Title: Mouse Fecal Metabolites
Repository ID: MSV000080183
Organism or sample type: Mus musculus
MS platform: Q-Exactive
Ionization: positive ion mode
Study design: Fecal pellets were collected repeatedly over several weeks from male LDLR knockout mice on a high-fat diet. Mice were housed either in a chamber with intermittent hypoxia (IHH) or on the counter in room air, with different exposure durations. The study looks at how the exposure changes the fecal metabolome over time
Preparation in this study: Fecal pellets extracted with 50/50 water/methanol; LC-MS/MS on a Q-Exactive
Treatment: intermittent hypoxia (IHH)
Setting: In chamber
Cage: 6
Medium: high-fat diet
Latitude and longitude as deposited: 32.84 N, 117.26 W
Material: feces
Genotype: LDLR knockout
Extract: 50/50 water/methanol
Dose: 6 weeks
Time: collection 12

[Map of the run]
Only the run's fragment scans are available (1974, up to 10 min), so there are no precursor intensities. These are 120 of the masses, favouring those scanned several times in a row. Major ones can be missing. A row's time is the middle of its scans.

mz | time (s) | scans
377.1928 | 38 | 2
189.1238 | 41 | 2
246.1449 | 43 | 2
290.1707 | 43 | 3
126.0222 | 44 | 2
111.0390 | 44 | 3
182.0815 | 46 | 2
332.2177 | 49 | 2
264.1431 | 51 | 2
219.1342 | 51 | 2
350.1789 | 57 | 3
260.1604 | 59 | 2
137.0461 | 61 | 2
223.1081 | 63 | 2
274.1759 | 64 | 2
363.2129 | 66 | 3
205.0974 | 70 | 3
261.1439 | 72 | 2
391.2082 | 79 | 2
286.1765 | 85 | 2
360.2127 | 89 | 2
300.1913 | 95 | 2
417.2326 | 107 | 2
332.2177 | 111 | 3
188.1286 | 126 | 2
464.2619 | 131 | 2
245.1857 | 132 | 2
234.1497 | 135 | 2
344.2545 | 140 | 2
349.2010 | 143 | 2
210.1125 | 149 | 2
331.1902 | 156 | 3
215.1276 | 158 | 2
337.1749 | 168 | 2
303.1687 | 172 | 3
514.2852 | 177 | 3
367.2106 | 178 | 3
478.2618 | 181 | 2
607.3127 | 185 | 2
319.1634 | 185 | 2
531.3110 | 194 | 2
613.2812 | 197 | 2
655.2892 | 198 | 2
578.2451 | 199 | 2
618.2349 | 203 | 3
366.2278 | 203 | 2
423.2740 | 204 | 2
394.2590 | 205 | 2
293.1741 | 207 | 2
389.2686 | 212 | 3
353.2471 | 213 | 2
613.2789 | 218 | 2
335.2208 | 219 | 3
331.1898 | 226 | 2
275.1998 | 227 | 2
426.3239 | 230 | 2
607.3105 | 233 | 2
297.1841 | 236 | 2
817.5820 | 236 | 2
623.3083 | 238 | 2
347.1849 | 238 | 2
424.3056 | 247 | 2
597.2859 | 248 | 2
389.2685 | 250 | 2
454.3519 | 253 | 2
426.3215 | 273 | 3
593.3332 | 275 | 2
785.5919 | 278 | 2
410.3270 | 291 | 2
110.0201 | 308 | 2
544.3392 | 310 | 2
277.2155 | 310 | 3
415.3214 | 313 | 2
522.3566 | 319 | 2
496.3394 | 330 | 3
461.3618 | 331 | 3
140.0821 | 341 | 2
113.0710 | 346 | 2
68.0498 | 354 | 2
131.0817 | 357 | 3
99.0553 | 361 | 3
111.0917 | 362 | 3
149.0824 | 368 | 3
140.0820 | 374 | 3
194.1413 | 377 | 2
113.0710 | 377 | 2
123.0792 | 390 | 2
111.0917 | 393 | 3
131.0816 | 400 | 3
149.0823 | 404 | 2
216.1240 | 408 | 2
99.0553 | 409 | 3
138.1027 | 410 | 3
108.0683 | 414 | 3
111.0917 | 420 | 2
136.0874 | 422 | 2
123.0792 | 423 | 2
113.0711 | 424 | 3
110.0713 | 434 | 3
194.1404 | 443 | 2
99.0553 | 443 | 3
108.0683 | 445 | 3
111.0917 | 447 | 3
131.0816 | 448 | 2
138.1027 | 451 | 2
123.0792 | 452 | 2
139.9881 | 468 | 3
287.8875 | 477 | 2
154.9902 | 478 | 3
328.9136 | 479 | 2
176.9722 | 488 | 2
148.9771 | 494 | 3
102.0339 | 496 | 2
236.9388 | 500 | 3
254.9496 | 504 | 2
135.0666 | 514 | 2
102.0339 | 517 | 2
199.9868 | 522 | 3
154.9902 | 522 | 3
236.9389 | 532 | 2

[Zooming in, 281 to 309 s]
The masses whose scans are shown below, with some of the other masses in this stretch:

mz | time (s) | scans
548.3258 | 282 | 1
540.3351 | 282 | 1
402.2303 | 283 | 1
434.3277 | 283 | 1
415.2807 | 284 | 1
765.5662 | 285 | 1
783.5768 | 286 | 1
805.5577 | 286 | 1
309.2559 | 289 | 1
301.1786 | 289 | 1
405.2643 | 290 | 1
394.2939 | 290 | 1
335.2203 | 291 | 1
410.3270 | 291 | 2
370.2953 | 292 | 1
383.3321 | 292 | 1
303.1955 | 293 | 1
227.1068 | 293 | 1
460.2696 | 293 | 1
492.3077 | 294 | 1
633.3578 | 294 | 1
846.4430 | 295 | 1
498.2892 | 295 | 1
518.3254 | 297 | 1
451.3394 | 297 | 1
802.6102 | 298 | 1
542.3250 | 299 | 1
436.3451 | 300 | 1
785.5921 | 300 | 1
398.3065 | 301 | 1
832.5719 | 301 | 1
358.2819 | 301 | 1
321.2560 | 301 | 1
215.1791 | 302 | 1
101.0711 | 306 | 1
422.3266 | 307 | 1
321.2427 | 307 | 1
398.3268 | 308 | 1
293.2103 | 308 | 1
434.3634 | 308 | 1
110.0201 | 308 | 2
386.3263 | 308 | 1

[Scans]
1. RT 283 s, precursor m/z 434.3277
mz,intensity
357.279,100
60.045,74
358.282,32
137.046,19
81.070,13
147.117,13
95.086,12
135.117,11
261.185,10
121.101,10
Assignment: Composition C26H44NO4+; not identified further. A better scan would help confirm this.
Peaks: 357.279 = C24H37O2+ loss of C2H7NO2; 261.185 = C17H25O2+ loss of C9H19NO2; 147.117 = C11H15+; 135.117 = C10H15+; 121.101 = C9H13+; 95.086 = C7H11+; 81.070 = C6H9+

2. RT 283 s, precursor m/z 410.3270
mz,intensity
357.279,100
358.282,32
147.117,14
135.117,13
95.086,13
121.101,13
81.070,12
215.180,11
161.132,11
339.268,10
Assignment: Likely Deoxycholic acid, CC(CCC(=O)O)C1CCC2C3CCC4CC(O)CCC4(C)C3CC(O)C12C or a close isomer (C24H40O4, [M+NH4]+). Class: Steroids and steroid derivatives.
Peaks: 357.279 = C24H37O2+ loss of 2 H2O + NH3; 339.268 = C24H35O+; 215.180 = C16H23+; 161.132 = C12H17+; 147.117 = C11H15+; 135.117 = C10H15+; 121.101 = C9H13+; 95.086 = C7H11+; 81.070 = C6H9+
Possible structures for C24H40O4 [M+NH4]+ (probability): Deoxycholic acid, CC(CCC(=O)O)C1CCC2C3CCC4CC(O)CCC4(C)C3CC(O)C12C: 0.41; Hyodeoxycholic acid, CC(CCC(=O)O)C1CCC2C3CC(O)C4CC(O)CCC4(C)C3CCC12C: 0.08; ChenoDeoxyCholic acid, CC(CCC(=O)O)C1CCC2C3C(O)CC4CC(O)CCC4(C)C3CCC12C: 0.08; CC(CCC(=O)O)C1CCC2C3CCC4CC(O)CCC4(C)C3C(O)CC12C: 0.04; 11beta,12beta-Dihydroxy-5beta-cholan-24-oic Acid, CC(CCC(=O)O)C1CCC2C3CCC4CCCCC4(C)C3C(O)C(O)C12C: 0.04; something else: 0.35

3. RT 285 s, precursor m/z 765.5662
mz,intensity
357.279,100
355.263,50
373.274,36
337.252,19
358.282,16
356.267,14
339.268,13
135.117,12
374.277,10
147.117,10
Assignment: Tentatively CC(CCC(=O)OC1CCC2(C)C(C1)CC(O)C1C2CCC2(C)C(C(C)CCC(=O)O)CCC12)C1CCC2C3C(=O)CC4CC(O)CCC4(C)C3CCC12C or a related isomer (C48H76O7, [M+H]+). Class: Steroids and steroid derivatives. A better scan would help confirm this.
Peaks: 373.274 = C24H37O3+; 357.279 = C24H37O2+; 355.263 = C24H35O2+; 339.268 = C24H35O+; 337.252 = C24H33O+; 147.117 = C11H15+; 135.117 = C10H15+
Possible structures (probability): CC(CCC(=O)OC1CCC2(C)C(C1)CC(O)C1C2CCC2(C)C(C(C)CCC(=O)O)CCC12)C1CCC2C3C(=O)CC4CC(O)CCC4(C)C3CCC12C as [M+H]+: 0.22; CC(CCC(=O)O)C1CCC2C3C(O)CC4CC(OC(=O)CCC(C)C5CCC6C7C(O)CC8CC(O)CCC8(C)C7CC(O)C56C)CCC4(C)C3CCC12C as [M+H-H2O]+: 0.07; CC(CCC(=O)OC1CCC2(C)C(CCC3C2CC(O)C2(C)C(C(C)CCC(=O)O)CCC32)C1)C1CCC2C3CCC4CC(O)CCC4(C)C3CC(=O)C12C as [M+H]+: 0.04; something else: 0.67

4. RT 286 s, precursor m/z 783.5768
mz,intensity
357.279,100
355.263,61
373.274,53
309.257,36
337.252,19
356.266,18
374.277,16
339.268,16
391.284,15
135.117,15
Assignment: Tentative composition C48H79O8+.
Peaks: 391.284 = C24H39O4+; 373.274 = C24H37O3+; 357.279 = C24H37O2+; 355.263 = C24H35O2+; 339.268 = C24H35O+; 337.252 = C24H33O+; 309.257 = C23H33+; 135.117 = C10H15+
Possible structures for C48H78O8 [M+H]+ (probability): CC(CCC(=O)OC1CCC2(C)C(C1)CC(O)C1C2CC(O)C2(C)C(C(C)CCC(=O)O)CCC12)C1CCC2C3CCC4CC(O)CCC4(C)C3CC(O)C12C: 0.29; CC(CCC(=O)O)C1CCC2C3C(O)CC4CC(OC(=O)CCC(C)C5CCC6C7C(O)CC8CC(O)CCC8(C)C7CC(O)C56C)CCC4(C)C3CCC12C: 0.14; CC(CCC(=O)OC1CCC2(C)C(C1)CC(O)C1C2CC(O)C2(C)C(C(C)CCC(=O)O)CCC12)C1CCC2C3C(O)CC4CC(O)CCC4(C)C3CCC12C: 0.04; something else: 0.53

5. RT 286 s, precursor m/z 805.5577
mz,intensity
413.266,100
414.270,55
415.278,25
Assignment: Tentative composition C48H78NaO8+. This ion alone may not settle the call.

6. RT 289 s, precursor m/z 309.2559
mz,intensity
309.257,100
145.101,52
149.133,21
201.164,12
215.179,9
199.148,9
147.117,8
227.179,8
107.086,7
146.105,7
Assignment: Tentative composition C23H33+. May be an in-source fragment.
Peaks: 309.257 = C23H33+ (precursor); 227.179 = C17H23+ loss of C6H10; 215.179 = C16H23+ loss of C7H10; 201.164 = C15H21+ loss of C8H12; 199.148 = C15H19+ loss of C8H14; 149.133 = C11H17+ loss of C12H16; 147.117 = C11H15+ loss of C12H18; 145.101 = C11H13+ loss of C12H20; 107.086 = C8H11+

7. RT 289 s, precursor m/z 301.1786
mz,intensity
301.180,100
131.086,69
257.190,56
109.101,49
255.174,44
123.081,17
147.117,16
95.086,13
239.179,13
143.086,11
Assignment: Likely formula C19H24O3 ([M+H]+, ion C19H25O3+). A better scan would help confirm this.
Peaks: 301.180 = C19H25O3+ (precursor); 257.190 = C18H25O+ loss of CO2; 255.174 = C18H23O+ loss of CH2O2; 239.179 = C18H23+ loss of CH2O3; 147.117 = C11H15+ loss of C8H10O3; 143.086 = C11H11+ loss of C8H14O3; 131.086 = C10H11+ loss of C9H14O3; 123.081 = C8H11O+ loss of C11H14O2; 109.101 = C8H13+ loss of C11H12O3; 95.086 = C7H11+
Possible structures for C19H24O3 [M+H]+ (probability): Angustanoic acid G, CC(=O)c1ccc2c(c1)CCC1C(C)(C(=O)O)CCCC21C: 0.36; something else: 0.64

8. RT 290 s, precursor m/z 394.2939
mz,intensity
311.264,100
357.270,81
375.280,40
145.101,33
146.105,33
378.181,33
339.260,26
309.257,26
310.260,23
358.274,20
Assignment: Composition C23H40NO4+; not identified further. A better scan would help confirm this.

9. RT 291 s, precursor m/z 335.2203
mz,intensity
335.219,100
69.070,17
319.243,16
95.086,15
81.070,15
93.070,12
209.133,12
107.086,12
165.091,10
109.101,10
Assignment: Likely formula C18H32O4 ([M+Na]+, ion C18H32NaO4+).

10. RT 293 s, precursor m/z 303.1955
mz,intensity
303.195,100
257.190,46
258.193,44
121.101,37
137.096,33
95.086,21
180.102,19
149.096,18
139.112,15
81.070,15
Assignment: Likely formula C19H26O3 ([M+H]+, ion C19H27O3+). Class: Prenol lipids.
Peaks: 303.195 = C19H27O3+ (precursor); 257.190 = C18H25O+ loss of CH2O2; 149.096 = C10H13O+ loss of C9H14O2; 139.112 = C9H15O+ loss of C10H12O2; 137.096 = C9H13O+ loss of C10H14O2; 121.101 = C9H13+ loss of C10H14O3; 95.086 = C7H11+; 81.070 = C6H9+
Possible structures for C19H26O3 [M+H]+ (probability): CC1(C(=O)O)CCCC2(C)C3=CCC4CC3(CCC12)CC4=O: 0.13; CC12CCCC3(COC1=O)C1CCC4CC1(CCC23)CC4=O: 0.10; CC12CCCC3(OC1=O)C2CCC12CC(=O)C(CCC13C)C2: 0.05; something else: 0.72

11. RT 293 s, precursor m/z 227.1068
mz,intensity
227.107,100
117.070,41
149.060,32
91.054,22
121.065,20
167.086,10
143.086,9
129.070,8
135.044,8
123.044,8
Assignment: Tentatively Pinosylvin methyl ether, COc1cc(O)cc(C=Cc2ccccc2)c1 (C15H14O2, [M+H]+). Class: Stilbenes.
Peaks: 227.107 = C15H15O2+ (precursor); 167.086 = C13H11+ loss of C2H4O2; 149.060 = C9H9O2+ loss of C6H6; 143.086 = C11H11+ loss of C4H4O2; 135.044 = C8H7O2+ loss of C7H8; 129.070 = C10H9+ loss of C5H6O2; 123.044 = C7H7O2+ loss of C8H8; 121.065 = C8H9O+ loss of C7H6O; 117.070 = C9H9+ loss of C6H6O2; 91.054 = C7H7+ loss of C8H8O2
Possible structures for C15H14O2 [M+H]+ (probability): Pinosylvin methyl ether, COc1cc(O)cc(C=Cc2ccccc2)c1: 0.65; C=C1C(OC)=CC(=O)C1C=Cc1ccccc1: 0.04; 5-methoxy-2-[(E)-2-phenylethenyl]phenol, COc1ccc(C=Cc2ccccc2)c(O)c1: 0.03; something else: 0.28

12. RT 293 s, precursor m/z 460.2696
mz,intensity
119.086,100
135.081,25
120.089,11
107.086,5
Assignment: Fragments with one fitting formula: 119.086 C9H11+. Formula: undetermined. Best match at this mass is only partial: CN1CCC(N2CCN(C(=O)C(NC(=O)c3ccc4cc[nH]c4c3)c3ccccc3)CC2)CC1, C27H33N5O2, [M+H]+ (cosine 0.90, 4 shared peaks).

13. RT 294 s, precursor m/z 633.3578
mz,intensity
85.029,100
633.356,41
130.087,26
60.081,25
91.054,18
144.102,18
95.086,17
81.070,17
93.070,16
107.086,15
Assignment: Fragments with one fitting formula: 144.102 C7H14NO2+, 130.087 C6H12NO2+, 107.086 C8H11+, 95.086 C7H11+, 93.070 C7H9+, 91.054 C7H7+, 85.029 C4H5O2+, 81.070 C6H9+, 60.081 C3H10N+. Commonly read as 91.054 (benzyl or tropylium), 85.029 (the acylcarnitine marker), though other structures fit. Formula: undetermined. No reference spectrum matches.

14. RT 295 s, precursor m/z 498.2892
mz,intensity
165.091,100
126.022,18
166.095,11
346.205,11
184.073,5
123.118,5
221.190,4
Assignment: Likely formula C26H43NO6S ([M+H]+, ion C26H44NO6S+). Class: Prenol lipids.
Peaks: 346.205 = C17H32NO4S+ loss of C9H12O2; 221.190 = C15H25O+; 165.091 = C10H13O2+; 126.022 = C2H8NO3S+
Possible structures for C26H43NO6S [M+H]+ (probability): Cc1c(C)c2c(c(C)c1O)CCC(C)(CCCC(C)CCCC(C)C(=O)NCCS(=O)(=O)O)O2 (in silico): 0.15; something else: 0.85

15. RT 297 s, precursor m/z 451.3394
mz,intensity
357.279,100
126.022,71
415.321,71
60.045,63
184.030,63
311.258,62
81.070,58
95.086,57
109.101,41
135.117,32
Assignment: Tentatively CC(CCC(=O)OCCCO)C1CCC2C3C(O)CC4CC(O)CCC4(C)C3CCC12C or a related isomer (C27H46O5, [M+H]+).
Peaks: 415.321 = C27H43O3+ loss of 2 H2O; 357.279 = C24H37O2+; 311.258 = C19H35O3+ loss of C8H12O2; 135.117 = C10H15+; 109.101 = C8H13+; 95.086 = C7H11+; 81.070 = C6H9+

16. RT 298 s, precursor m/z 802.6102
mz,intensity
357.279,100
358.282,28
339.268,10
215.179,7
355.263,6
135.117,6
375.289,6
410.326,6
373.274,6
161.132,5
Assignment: Fragments with one fitting formula: 161.132 C12H17+, 135.117 C10H15+. Formula: undetermined. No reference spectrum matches.

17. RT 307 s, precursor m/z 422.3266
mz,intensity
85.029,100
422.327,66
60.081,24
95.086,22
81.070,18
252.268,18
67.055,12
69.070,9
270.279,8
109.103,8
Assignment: Composition C25H44NO4+; not identified further. Class: Fatty Acyls.
Peaks: 422.327 = C25H44NO4+ (precursor); 270.279 = C17H36NO+ loss of C8H8O3; 252.268 = C17H34N+ loss of C8H10O4; 95.086 = C7H11+; 85.029 = C4H5O2+; 81.070 = C6H9+; 69.070 = C5H9+; 67.055 = C5H7+; 60.081 = C3H10N+

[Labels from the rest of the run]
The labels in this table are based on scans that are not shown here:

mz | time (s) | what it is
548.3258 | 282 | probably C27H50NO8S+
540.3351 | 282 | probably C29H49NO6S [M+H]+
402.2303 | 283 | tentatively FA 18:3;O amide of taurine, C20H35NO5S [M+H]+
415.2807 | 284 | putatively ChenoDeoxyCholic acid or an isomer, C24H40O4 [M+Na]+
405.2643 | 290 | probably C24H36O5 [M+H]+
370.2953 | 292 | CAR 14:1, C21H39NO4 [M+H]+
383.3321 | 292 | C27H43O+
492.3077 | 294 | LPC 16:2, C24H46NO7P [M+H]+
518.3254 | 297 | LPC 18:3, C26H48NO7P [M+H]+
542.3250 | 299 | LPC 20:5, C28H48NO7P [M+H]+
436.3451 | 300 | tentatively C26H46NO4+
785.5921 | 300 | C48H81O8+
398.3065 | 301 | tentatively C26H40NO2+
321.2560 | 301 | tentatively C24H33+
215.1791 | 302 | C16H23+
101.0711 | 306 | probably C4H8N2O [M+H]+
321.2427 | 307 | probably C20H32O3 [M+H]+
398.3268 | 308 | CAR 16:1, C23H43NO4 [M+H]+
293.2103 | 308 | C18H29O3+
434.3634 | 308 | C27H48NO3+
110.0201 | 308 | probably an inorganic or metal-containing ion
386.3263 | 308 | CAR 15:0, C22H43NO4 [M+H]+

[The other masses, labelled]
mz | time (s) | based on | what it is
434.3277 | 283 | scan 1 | probably C26H44NO4+
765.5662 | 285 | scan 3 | tentatively CC(CCC(=O)OC1CCC2(C)C(C1)CC(O)C1C2CCC2(C)C(C(C)CCC(=O)O)CCC12)C1CCC2C3C(=O)CC4CC(O)CCC4(C)C3CCC12C or an isomer, C48H76O7 [M+H]+
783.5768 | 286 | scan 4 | tentatively C48H79O8+
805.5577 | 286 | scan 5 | tentatively C48H78NaO8+
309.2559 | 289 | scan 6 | tentatively C23H33+
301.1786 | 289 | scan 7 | probably C19H24O3 [M+H]+
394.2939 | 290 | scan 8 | probably C23H40NO4+
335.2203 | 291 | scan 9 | probably C18H32O4 [M+Na]+
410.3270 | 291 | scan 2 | likely Deoxycholic acid or an isomer, C24H40O4 [M+NH4]+
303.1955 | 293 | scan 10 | probably C19H26O3 [M+H]+
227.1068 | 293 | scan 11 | tentatively Pinosylvin methyl ether, C15H14O2 [M+H]+
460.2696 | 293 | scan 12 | unassigned
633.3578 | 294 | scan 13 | unassigned
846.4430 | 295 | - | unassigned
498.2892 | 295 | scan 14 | probably C26H43NO6S [M+H]+
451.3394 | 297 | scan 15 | tentatively CC(CCC(=O)OCCCO)C1CCC2C3C(O)CC4CC(O)CCC4(C)C3CCC12C or an isomer, C27H46O5 [M+H]+
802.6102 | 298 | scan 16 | unassigned
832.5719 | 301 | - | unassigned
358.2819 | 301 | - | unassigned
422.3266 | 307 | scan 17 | C25H44NO4+